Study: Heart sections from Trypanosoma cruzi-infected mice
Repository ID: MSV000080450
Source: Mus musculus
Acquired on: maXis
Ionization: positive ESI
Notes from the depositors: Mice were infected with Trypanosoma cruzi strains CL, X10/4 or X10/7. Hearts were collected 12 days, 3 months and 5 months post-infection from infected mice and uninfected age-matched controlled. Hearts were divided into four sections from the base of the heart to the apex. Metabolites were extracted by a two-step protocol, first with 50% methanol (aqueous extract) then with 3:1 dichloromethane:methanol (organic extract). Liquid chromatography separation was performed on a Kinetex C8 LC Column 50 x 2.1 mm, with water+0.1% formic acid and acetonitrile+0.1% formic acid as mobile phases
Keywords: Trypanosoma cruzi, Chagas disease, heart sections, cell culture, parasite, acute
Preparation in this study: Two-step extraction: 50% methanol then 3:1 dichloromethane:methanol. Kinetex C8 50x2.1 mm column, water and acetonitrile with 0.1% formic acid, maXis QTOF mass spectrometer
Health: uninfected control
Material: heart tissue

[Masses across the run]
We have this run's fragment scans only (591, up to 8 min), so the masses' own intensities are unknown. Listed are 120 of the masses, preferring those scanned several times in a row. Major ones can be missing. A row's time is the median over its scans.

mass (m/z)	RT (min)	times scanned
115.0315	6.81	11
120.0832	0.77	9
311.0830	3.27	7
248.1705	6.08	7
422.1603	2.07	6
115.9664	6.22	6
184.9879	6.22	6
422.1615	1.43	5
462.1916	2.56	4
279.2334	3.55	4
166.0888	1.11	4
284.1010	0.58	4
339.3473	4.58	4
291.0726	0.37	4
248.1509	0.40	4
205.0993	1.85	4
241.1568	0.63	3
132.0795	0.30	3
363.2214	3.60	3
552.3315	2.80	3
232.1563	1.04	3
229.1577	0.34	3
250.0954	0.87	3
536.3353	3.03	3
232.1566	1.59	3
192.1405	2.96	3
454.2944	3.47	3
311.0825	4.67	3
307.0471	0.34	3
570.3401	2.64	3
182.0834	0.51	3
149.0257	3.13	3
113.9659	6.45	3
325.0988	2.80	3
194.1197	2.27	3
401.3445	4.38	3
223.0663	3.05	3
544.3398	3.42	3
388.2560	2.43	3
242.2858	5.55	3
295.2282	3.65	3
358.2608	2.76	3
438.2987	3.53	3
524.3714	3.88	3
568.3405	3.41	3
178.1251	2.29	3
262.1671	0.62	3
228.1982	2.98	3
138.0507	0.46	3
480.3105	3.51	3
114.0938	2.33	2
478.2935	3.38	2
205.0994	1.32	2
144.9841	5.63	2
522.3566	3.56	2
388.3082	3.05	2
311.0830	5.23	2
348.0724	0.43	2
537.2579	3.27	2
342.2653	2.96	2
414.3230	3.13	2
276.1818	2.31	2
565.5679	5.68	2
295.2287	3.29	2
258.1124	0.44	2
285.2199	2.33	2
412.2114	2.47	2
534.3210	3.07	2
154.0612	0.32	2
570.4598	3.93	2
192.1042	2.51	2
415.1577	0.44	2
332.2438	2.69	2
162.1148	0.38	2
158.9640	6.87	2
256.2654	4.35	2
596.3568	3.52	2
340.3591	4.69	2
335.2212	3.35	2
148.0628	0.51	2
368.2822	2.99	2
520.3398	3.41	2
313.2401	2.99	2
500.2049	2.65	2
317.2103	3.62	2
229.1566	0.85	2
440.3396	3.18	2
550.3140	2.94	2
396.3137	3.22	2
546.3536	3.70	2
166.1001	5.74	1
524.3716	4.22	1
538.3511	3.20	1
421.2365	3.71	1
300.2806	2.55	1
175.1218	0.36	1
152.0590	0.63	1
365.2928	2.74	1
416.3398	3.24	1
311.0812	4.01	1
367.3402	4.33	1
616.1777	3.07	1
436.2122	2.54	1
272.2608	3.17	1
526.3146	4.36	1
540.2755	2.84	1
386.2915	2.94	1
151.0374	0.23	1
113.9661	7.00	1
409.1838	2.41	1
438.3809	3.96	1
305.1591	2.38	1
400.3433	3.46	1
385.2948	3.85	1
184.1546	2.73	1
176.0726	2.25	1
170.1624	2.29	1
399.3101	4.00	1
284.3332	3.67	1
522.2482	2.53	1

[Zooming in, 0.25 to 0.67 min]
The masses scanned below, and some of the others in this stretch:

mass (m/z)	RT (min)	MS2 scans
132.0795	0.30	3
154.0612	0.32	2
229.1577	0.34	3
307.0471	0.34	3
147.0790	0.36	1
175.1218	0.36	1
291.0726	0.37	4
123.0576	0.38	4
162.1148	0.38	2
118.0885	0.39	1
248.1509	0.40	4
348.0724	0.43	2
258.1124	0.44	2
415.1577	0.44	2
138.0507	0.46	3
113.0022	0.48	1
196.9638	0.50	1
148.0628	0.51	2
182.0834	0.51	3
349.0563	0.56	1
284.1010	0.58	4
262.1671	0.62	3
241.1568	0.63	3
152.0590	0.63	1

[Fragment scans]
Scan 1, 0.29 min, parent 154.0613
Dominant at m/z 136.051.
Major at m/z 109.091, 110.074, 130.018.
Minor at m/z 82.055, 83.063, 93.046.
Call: C6H8N3O2+; most likely C6H7N3O2 as [M+H]+. No structure assigned. This scan alone may not settle the call.
Chance of each structure for C6H7N3O2 [M+H]+: 0.16 pyrazin-2-ylmethylcarbamic acid, O=C(O)NCc1cnccn1; 0.03 2-(1H-imidazol-5-yl)ethenylcarbamic acid, O=C(O)NC=Cc1cnc[nH]1; 0.81 none of these
Fragment ions: 93.046: C5H5N2+ (loss of CH3NO2); 136.051: C6H6N3O+ (loss of H2O)

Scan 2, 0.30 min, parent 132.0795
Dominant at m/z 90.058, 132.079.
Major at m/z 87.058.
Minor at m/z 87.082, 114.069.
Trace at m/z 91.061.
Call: Precursor loses CH3NO to 87.058. Fragments with one fitting formula: 87.082 C5H11O+. No formula scored well. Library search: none.

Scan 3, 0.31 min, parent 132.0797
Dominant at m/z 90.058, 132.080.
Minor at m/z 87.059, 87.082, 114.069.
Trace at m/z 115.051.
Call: Precursor loses CH3NO to 87.059. Fragments with one fitting formula: 87.082 C5H11O+. No formula scored well. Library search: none.

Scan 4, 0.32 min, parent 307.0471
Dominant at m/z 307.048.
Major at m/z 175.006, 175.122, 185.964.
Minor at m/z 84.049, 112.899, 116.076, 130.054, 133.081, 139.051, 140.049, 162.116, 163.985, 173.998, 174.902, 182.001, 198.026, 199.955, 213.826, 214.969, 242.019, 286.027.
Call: Precursor loses C5H8O4 to 175.006. No formula scored well. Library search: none.

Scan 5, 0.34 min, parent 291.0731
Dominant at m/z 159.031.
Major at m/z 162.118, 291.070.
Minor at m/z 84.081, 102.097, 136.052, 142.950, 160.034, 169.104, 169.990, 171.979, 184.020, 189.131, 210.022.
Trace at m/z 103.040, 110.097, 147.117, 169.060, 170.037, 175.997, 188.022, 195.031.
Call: [M+Na]+ of C10H12N4O5; best candidate, uncertain: Inosine, O=c1nc[nH]c2c1ncn2C1OC(CO)C(O)C1O. This scan alone may not settle the call.
Chance of each structure for C10H12N4O5 [M+Na]+: 0.65 Inosine, O=c1nc[nH]c2c1ncn2C1OC(CO)C(O)C1O; 0.03 Allopurinol riboside, OCC1OC(n2ncc3c(O)ncnc32)C(O)C1O; 0.32 none of these
Fragment ions: 84.081: C5H10N+; 136.052: C6H6N3O+; 291.070: precursor

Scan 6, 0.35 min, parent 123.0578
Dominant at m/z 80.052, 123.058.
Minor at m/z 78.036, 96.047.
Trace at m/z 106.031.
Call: Precursor loses HCN to 96.047, HNCO to 80.052. No formula scored well. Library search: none.

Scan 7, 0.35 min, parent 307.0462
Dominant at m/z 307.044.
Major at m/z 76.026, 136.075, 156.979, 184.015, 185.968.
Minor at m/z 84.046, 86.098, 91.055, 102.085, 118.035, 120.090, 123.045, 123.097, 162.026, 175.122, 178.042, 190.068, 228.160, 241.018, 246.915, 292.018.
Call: Appears at about the same time as scan 5, and together they fit one molecule, C10H12N4O5, as [M+Na]+ there and [M+K]+ here. From this scan alone: Fragments with one fitting formula: 91.055 C7H7+, 84.046 C4H6NO+. Possible markers: 91.055 (benzyl or tropylium), 84.046 (glutamate or glutamine fragment). No formula scored well. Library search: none.

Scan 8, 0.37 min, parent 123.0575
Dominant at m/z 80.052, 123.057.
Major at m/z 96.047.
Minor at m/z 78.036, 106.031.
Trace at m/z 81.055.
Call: Precursor loses HCN to 96.047, HNCO to 80.052, CH3NO to 78.036. No formula scored well. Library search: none.

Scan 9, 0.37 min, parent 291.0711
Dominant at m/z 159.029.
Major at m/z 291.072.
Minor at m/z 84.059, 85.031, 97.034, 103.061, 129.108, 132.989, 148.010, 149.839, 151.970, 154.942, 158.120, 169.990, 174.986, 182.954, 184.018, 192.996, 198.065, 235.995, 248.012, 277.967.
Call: [M+Na]+ of C10H12N4O5; best candidate, uncertain: Inosine, O=c1nc[nH]c2c1ncn2C1OC(CO)C(O)C1O. Class: Purine nucleosides. This scan alone may not settle the call.
Chance of each structure for C10H12N4O5 [M+Na]+: 0.69 Inosine, O=c1nc[nH]c2c1ncn2C1OC(CO)C(O)C1O; 0.04 Allopurinol riboside, OCC1OC(n2ncc3c(O)ncnc32)C(O)C1O; 0.27 none of these
Fragment ions: 148.010: C4H3N3NaO2+; 174.986: C4N4NaO3+; 192.996: C4H2N4NaO4+ (loss of C6H10O); 198.065: C9H9N3NaO+ (loss of CH3NO4); 291.072: precursor

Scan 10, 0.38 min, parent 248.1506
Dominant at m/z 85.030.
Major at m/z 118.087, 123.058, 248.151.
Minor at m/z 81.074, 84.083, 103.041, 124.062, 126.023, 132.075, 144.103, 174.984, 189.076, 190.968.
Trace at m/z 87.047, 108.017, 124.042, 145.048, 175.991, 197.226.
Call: Tentative composition C11H22NO5+. This scan alone may not settle the call. Some main peaks are unassigned, so the spectrum may be mixed.

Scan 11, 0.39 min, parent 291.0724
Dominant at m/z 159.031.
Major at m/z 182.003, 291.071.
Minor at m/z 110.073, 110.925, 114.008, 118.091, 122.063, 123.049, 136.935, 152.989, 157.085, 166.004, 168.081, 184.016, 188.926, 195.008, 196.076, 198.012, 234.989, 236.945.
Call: [M+Na]+ of C10H12N4O5; best candidate, uncertain: Inosine, O=c1nc[nH]c2c1ncn2C1OC(CO)C(O)C1O. Class: Purine nucleosides. This scan alone may not settle the call.
Chance of each structure for C10H12N4O5 [M+Na]+: 0.69 Inosine, O=c1nc[nH]c2c1ncn2C1OC(CO)C(O)C1O; 0.04 Allopurinol riboside, OCC1OC(n2ncc3c(O)ncnc32)C(O)C1O; 0.27 none of these
Fragment ions: 198.012: C4H5N3NaO5+ (loss of C6H7N); 291.071: precursor

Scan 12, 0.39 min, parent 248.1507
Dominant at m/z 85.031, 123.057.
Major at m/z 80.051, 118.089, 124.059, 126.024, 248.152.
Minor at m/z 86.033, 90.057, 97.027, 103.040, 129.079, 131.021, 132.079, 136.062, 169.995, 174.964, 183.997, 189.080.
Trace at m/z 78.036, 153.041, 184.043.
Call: Tentative composition C11H22NO5+. This scan alone may not settle the call. Some main peaks are unassigned, so the spectrum may be mixed.

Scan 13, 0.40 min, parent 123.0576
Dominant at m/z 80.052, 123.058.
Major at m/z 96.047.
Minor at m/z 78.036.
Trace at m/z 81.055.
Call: Tentative composition C4H12O2P+. Possibly formed in the source.

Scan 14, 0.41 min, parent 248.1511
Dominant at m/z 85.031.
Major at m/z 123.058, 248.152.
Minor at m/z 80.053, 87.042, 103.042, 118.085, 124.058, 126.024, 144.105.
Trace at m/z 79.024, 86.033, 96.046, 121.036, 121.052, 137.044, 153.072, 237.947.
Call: Tentative composition C11H22NO5+. This scan alone may not settle the call. Some main peaks are unassigned, so the spectrum may be mixed.

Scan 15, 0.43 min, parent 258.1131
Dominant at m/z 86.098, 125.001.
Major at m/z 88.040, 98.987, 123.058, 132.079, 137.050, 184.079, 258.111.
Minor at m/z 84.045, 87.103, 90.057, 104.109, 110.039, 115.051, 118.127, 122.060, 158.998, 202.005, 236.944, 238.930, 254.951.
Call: Tentative composition C8H21NO6P+. This scan alone may not settle the call.
Fragment ions: 84.045: C4H6NO+; 86.098: C5H12N+; 88.040: C3H6NO2+; 122.060: C7H8NO+; 125.001: C2H6O4P+; 258.111: precursor

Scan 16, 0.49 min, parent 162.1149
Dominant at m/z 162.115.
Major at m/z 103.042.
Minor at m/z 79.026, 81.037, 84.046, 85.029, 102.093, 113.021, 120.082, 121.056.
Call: Precursor loses C3H9N to 103.042, C2H4O2 to 102.093. No formula scored well. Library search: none.

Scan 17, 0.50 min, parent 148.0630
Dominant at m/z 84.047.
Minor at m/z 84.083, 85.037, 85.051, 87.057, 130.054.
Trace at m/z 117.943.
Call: Precursor loses CH2O2 + H2O to 84.047. Fragments with one fitting formula: 87.057 C3H7N2O+. No formula scored well. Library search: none.

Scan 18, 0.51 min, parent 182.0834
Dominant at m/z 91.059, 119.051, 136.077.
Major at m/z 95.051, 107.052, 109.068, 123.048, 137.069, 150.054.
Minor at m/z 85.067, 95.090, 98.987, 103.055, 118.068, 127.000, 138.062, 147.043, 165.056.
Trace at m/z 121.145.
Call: Precursor loses CH2O2 to 136.077, C2H5NO2 to 107.052. Fragments with one fitting formula: 103.055 C8H7+. No formula scored well. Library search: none.

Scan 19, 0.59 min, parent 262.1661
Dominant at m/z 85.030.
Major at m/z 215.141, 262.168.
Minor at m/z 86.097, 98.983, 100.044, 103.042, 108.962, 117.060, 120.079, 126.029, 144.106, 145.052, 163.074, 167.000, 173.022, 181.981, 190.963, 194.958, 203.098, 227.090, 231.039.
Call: Ion formula C12H24NO5+; adduct and structure open. This scan alone may not settle the call. Some main peaks are unassigned, so the spectrum may be mixed.

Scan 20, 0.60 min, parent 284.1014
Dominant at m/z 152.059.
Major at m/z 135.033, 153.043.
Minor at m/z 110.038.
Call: C10H14N5O5+; most likely C10H13N5O5 as [M+H]+. No structure assigned. This scan alone may not settle the call.
Chance of each structure for C10H13N5O5 [M+H]+: 0.23 Guanosine, Nc1nc2c(ncn2C2OC(CO)C(O)C2O)c(=O)[nH]1; 0.03 7-beta-Ribofuranosylguanine, Nc1nc2ncn(C3OC(CO)C(O)C3O)c2c(=O)[nH]1; 0.03 Crotonoside, Nc1nc(O)nc2c1ncn2C1OC(CO)C(O)C1O; 0.71 none of these

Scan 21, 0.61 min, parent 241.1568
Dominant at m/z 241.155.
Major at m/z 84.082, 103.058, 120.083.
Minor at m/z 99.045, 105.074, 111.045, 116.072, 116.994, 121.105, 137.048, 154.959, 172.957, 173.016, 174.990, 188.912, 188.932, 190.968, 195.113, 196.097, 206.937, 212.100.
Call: Tentative composition C12H21N2O3+. This scan alone may not settle the call.

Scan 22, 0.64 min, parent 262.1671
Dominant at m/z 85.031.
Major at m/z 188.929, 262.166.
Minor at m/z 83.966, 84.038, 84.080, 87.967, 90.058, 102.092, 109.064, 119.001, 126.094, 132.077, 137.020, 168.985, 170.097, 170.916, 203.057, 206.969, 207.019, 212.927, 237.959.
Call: Tentative composition C12H24NO5+. This scan alone may not settle the call. Some main peaks are unassigned, so the spectrum may be mixed.

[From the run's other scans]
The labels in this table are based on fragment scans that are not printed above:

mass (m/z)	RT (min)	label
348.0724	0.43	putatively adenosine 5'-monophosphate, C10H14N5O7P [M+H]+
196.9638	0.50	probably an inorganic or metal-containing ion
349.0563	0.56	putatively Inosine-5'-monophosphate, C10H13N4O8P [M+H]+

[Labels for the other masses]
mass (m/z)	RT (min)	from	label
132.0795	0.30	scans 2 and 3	unassigned
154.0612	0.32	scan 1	probably C6H7N3O2 [M+H]+
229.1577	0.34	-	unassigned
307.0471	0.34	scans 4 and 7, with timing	probably [M+K]+ of the molecule that gives 291.0726 (tentatively Inosine)
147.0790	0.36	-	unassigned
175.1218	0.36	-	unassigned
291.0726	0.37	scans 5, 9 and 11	tentatively Inosine, C10H12N4O5 [M+Na]+
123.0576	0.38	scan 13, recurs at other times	tentatively C4H12O2P+ (perhaps background, or a peak's tail)
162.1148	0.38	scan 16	unassigned
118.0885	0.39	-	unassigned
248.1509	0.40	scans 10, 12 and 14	tentatively C11H22NO5+ (the spectrum may be mixed)
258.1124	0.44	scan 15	tentatively C8H21NO6P+
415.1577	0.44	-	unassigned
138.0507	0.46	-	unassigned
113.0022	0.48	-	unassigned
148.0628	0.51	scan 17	unassigned
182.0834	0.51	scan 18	unassigned
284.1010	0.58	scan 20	probably C10H13N5O5 [M+H]+
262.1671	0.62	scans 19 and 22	probably C12H24NO5+ (the spectrum may be mixed)
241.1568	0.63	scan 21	tentatively C12H21N2O3+
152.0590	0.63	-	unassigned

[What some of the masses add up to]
- At 0.37 min, 2 masses probably come from one molecule, tentatively Inosine (C10H12N4O5): 291.0726 [M+Na]+ and 307.0471 [M+K]+.